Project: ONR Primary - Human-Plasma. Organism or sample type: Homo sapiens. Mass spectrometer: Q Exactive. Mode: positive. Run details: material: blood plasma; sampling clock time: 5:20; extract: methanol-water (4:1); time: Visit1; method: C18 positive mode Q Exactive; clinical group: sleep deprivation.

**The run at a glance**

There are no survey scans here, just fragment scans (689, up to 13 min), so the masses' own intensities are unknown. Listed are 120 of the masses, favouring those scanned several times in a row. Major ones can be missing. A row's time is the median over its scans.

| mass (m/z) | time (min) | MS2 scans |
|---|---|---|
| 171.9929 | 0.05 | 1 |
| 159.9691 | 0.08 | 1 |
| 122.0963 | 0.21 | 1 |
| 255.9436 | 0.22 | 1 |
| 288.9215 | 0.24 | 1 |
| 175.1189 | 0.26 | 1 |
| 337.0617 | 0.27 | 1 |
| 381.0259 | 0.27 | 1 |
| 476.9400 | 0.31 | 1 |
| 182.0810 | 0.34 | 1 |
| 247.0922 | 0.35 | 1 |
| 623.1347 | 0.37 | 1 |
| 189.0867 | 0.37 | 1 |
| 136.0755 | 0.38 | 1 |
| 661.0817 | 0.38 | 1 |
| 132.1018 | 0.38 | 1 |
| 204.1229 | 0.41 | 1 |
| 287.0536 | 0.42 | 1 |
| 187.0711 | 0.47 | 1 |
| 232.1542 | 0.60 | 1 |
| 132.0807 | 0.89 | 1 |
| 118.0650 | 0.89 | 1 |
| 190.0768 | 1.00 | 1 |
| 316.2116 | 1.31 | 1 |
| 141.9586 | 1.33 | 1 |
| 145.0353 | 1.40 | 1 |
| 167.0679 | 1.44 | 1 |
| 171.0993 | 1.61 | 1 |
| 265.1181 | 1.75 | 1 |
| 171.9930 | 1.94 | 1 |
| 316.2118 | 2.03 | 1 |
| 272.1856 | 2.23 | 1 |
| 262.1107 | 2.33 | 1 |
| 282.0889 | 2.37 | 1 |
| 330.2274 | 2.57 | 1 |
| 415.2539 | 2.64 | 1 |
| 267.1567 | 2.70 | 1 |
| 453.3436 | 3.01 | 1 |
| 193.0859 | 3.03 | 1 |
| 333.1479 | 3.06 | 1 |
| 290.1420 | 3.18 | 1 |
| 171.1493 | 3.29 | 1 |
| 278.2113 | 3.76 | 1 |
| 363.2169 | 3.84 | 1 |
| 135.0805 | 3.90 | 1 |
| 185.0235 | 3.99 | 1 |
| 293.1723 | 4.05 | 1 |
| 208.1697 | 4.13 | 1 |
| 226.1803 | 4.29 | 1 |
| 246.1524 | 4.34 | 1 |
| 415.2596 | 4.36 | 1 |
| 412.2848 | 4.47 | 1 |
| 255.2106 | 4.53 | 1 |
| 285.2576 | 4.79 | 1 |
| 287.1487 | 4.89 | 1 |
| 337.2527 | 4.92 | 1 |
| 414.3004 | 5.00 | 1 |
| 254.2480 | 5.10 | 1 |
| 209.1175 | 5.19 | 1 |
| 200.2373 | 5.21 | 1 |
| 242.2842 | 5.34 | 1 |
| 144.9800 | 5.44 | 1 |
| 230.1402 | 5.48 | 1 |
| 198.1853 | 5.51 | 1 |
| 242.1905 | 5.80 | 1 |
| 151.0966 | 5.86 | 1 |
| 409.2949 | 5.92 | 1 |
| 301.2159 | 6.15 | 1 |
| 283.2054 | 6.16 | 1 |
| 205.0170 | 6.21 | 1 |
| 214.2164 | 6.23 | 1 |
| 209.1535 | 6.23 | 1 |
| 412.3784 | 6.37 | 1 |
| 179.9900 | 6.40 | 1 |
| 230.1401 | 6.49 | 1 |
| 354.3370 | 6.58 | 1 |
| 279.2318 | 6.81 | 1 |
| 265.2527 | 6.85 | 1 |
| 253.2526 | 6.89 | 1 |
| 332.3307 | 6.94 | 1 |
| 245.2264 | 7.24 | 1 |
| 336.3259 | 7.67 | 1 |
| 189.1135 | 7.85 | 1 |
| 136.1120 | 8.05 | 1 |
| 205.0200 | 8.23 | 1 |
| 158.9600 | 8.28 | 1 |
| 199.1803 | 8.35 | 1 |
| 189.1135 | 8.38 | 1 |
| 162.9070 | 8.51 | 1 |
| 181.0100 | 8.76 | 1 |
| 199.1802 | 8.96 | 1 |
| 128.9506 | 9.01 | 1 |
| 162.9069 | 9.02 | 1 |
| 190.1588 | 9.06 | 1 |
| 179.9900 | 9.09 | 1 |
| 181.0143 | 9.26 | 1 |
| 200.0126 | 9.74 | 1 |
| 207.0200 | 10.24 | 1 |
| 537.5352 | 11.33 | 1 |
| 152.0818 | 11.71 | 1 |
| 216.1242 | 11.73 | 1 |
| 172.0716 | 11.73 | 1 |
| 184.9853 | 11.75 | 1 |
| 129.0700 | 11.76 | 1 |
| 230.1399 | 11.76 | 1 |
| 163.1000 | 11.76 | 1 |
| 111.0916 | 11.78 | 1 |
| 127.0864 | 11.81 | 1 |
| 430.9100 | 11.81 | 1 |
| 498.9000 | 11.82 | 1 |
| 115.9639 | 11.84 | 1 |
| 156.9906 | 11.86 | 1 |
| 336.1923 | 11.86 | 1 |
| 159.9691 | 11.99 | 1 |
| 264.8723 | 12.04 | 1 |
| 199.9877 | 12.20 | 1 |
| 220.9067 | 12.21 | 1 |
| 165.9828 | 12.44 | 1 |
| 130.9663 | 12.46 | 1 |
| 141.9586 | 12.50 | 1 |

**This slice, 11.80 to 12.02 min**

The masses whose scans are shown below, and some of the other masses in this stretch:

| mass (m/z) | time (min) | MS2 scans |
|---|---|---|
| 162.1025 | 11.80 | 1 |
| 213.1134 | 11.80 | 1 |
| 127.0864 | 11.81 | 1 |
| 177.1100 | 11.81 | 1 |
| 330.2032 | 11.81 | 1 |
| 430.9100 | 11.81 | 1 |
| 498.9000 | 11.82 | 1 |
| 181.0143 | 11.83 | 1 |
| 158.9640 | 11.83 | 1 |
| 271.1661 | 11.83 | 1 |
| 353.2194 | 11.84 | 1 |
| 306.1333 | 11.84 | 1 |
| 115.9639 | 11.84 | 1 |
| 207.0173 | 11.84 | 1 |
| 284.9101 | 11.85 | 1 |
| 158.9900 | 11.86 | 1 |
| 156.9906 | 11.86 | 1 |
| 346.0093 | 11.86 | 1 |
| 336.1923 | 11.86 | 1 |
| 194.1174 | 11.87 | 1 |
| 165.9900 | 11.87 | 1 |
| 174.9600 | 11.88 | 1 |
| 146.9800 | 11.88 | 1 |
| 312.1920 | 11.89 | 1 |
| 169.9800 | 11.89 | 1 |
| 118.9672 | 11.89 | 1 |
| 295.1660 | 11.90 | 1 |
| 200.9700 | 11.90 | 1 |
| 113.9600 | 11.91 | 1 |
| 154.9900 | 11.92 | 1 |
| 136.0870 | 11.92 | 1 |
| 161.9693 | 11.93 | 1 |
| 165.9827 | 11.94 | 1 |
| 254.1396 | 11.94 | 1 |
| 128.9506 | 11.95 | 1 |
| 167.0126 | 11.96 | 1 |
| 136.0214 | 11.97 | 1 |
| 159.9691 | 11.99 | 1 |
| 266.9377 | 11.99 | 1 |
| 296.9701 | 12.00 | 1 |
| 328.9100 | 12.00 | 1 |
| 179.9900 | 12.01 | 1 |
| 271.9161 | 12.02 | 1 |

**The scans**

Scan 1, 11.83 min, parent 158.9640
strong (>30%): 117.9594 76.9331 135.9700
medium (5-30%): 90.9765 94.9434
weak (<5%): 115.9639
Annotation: Likely salt cluster ion. Confidence 0.80.

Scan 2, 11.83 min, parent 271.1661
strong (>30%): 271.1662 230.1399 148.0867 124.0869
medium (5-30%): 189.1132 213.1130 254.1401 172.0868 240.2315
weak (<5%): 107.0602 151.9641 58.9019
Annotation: Tentative composition C14H19N6+. Confidence 0.58.
Annotated peaks:
- m/z 107.0602 C6H7N2+
- m/z 124.0869 C6H10N3+
- m/z 148.0867 C8H10N3+
- m/z 172.0868 C10H10N3+
- m/z 189.1132 C10H13N4+
- m/z 213.1130 C12H13N4+
- m/z 230.1399 C12H16N5+
- m/z 254.1401 C14H16N5+
- m/z 271.1662 C14H19N6+ precursor

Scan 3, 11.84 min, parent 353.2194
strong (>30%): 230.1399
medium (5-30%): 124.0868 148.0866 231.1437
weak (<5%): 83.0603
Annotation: Tentative composition C18H25N8+. This ion alone may not settle the call. Confidence 0.69.
Annotated peaks:
- m/z 83.0603 C4H7N2+
- m/z 124.0868 C6H10N3+
- m/z 148.0866 C8H10N3+
- m/z 230.1399 C12H16N5+

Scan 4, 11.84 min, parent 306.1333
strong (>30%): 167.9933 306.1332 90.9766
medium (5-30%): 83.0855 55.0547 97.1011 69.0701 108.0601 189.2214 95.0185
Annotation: Tentative composition C17H24NS2+. Confidence 0.51.
Annotated peaks:
- m/z 55.0547 C4H7+
- m/z 69.0701 C5H9+
- m/z 83.0855 C6H11+
- m/z 97.1011 C7H13+
- m/z 167.9933 C7H6NS2+
- m/z 306.1332 C17H24NS2+ precursor

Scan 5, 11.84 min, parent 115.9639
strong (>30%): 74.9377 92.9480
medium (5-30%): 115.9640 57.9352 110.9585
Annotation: Likely inorganic or metal-containing ion. Confidence 0.80.

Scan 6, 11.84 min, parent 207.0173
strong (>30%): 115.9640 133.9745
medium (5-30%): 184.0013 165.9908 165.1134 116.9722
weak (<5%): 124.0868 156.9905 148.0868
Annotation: Likely inorganic or metal-containing ion. This scan alone may not settle the call. Confidence 0.78.

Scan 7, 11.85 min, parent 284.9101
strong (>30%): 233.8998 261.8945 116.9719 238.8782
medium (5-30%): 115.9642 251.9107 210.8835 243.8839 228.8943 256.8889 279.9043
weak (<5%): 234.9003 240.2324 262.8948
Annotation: Likely inorganic or metal-containing ion. Confidence 0.80.

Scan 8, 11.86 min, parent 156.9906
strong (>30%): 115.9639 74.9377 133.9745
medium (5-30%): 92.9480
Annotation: Likely inorganic or metal-containing ion. Confidence 0.80.

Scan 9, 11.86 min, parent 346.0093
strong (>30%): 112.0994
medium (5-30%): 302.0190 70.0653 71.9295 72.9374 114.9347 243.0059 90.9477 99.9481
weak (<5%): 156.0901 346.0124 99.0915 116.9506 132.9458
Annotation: Mass differences fit CO2 to 302.0190. Small ions: 70.0653 C4H8N+. Possible markers: 70.0653 (proline immonium). No formula scored well. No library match.

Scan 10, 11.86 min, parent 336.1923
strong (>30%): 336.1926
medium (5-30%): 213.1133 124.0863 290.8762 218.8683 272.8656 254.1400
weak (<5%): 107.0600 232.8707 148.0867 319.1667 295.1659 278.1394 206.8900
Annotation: Ion C18H22N7+, likely [M+H]+ of C18H21N7; structure open. This scan alone may not settle the call. Confidence 0.71.
Annotated peaks:
- m/z 107.0600 C6H7N2+
- m/z 124.0863 C6H10N3+
- m/z 148.0867 C8H10N3+
- m/z 213.1133 C12H13N4+
- m/z 254.1400 C14H16N5+
- m/z 278.1394 C16H16N5+
- m/z 295.1659 C16H19N6+
- m/z 319.1667 C18H19N6+
- m/z 336.1926 C18H22N7+ precursor

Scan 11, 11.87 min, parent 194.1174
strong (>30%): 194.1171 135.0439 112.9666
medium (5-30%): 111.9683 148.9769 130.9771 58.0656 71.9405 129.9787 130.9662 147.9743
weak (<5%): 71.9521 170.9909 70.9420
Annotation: [M]+ of C11H16NO2; best candidate, uncertain: (4-carboxyphenyl)methyl-trimethylazanium, C[N+](C)(C)Cc1ccc(C(=O)O)cc1.

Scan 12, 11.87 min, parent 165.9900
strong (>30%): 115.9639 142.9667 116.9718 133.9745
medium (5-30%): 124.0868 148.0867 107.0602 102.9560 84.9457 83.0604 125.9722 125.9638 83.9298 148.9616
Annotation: Likely inorganic or metal-containing ion. Confidence 0.80.

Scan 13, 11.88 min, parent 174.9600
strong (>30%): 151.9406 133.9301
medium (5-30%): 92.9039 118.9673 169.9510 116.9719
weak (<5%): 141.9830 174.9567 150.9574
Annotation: Likely inorganic or metal-containing ion. Confidence 0.80.

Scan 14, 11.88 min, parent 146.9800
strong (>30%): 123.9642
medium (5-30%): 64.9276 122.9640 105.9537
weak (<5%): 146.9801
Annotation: Likely inorganic or metal-containing ion. Confidence 0.80.

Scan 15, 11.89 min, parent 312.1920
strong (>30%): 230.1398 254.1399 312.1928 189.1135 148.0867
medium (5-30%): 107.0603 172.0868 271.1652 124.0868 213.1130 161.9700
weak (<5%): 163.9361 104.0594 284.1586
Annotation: Small ions: 148.0867 C8H10N3+, 124.0868 C6H10N3+, 107.0603 C6H7N2+. No formula scored well. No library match.

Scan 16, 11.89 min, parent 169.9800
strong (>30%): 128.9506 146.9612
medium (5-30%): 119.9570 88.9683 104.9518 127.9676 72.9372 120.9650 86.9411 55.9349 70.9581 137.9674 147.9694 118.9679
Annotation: Likely inorganic or metal-containing ion. Confidence 0.80.

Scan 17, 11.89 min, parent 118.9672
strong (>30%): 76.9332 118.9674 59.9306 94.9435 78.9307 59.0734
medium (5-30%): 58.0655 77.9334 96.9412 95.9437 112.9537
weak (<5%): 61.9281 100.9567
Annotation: Likely inorganic or metal-containing ion. Confidence 0.80.

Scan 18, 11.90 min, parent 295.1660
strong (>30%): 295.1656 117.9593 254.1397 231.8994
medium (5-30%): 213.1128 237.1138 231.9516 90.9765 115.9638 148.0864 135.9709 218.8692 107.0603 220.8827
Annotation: Tentative composition C16H19N6+. This scan alone may not settle the call.

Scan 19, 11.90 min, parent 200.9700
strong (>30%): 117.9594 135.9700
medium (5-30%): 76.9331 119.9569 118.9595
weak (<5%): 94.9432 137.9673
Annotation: Likely inorganic or metal-containing ion. Confidence 0.80.

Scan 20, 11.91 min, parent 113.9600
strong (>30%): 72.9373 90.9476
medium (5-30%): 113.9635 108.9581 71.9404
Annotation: Likely inorganic or metal-containing ion. Confidence 0.80.

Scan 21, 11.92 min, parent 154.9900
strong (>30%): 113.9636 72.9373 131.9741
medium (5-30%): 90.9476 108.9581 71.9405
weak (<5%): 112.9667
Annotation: Likely inorganic or metal-containing ion. Confidence 0.80.

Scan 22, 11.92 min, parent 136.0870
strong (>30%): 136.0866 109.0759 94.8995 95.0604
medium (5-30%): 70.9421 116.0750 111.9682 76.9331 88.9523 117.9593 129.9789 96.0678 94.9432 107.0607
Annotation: Tentative composition C7H10N3+.

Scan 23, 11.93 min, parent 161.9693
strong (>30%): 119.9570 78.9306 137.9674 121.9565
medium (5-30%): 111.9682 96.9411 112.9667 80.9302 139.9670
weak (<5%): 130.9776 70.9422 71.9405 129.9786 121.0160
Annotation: Likely inorganic or metal-containing ion. Confidence 0.80.

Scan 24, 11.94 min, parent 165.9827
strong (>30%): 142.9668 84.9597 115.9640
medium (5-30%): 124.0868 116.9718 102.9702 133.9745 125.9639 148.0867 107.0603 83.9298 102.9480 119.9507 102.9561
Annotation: Likely inorganic or metal-containing ion. Confidence 0.80.

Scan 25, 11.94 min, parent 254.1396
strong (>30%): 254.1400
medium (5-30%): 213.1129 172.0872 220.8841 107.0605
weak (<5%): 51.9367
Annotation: Tentative composition C14H16N5+. This scan alone may not settle the call. Confidence 0.70.
Annotated peaks:
- m/z 107.0605 C6H7N2+
- m/z 172.0872 C10H10N3+
- m/z 213.1129 C12H13N4+
- m/z 254.1400 C14H16N5+ precursor

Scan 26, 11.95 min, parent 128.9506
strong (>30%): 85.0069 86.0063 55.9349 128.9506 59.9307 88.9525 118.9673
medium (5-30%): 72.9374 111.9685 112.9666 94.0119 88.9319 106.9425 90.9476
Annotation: Likely inorganic or metal-containing ion. Confidence 0.80.

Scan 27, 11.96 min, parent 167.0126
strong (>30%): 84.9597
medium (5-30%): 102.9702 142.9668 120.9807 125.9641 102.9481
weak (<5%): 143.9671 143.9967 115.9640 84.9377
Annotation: Likely inorganic or metal-containing ion. Confidence 0.80.

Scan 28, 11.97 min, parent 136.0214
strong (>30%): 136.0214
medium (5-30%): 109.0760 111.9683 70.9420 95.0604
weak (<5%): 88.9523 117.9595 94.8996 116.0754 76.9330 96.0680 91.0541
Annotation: Likely inorganic or metal-containing ion. This scan alone may not settle the call. Confidence 0.78.

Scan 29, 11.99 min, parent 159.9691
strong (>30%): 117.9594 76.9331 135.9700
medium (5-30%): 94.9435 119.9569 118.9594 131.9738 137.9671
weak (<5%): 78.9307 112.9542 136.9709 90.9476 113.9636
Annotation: Likely inorganic or metal-containing ion. Confidence 0.80.

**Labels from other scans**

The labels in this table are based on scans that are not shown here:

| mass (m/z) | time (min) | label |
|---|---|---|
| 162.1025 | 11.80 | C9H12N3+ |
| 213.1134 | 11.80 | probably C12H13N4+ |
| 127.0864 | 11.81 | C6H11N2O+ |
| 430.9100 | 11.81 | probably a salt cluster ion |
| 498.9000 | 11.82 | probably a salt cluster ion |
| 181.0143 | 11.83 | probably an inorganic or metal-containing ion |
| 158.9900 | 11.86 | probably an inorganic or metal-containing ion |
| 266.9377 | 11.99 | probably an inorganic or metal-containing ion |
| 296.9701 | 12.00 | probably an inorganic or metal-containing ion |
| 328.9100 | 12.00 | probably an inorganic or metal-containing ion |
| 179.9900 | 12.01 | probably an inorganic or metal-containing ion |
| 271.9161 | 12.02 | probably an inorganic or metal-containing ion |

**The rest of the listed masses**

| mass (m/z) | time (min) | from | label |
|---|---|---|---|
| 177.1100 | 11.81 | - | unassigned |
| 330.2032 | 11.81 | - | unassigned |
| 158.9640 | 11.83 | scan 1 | probably a salt cluster ion |
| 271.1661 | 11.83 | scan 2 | tentatively C14H19N6+ |
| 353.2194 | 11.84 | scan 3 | tentatively C18H25N8+ |
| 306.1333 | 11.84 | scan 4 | tentatively C17H24NS2+ |
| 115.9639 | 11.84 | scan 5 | probably an inorganic or metal-containing ion |
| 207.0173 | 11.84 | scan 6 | probably an inorganic or metal-containing ion |
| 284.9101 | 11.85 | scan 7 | probably an inorganic or metal-containing ion |
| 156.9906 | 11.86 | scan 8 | probably an inorganic or metal-containing ion |
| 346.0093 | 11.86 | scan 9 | unassigned |
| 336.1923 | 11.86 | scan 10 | probably C18H21N7 [M+H]+ |
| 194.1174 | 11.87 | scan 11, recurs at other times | tentatively (4-carboxyphenyl)methyl-trimethylazanium, C11H16NO2 [M]+, usually a lab contaminant (perhaps background, or a peak's tail) |
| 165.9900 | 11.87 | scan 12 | probably an inorganic or metal-containing ion |
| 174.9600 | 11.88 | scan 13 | probably an inorganic or metal-containing ion |
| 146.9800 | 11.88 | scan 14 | probably an inorganic or metal-containing ion |
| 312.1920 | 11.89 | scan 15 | unassigned |
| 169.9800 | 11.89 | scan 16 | probably an inorganic or metal-containing ion |
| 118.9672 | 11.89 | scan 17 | probably an inorganic or metal-containing ion |
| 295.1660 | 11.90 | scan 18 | tentatively C16H19N6+ |
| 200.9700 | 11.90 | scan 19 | probably an inorganic or metal-containing ion |
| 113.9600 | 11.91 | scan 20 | probably an inorganic or metal-containing ion |
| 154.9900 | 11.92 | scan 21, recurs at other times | probably an inorganic or metal-containing ion (perhaps background, or a peak's tail) |
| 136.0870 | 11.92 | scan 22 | tentatively C7H10N3+ |
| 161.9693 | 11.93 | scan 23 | probably an inorganic or metal-containing ion |
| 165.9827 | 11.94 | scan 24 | probably an inorganic or metal-containing ion |
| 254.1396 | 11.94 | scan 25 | tentatively C14H16N5+ |
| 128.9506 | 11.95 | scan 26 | probably an inorganic or metal-containing ion |
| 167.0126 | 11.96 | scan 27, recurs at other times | probably an inorganic or metal-containing ion (perhaps background, or a peak's tail) |
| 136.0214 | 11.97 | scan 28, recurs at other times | probably an inorganic or metal-containing ion (perhaps background, or a peak's tail) |
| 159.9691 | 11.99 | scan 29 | probably an inorganic or metal-containing ion |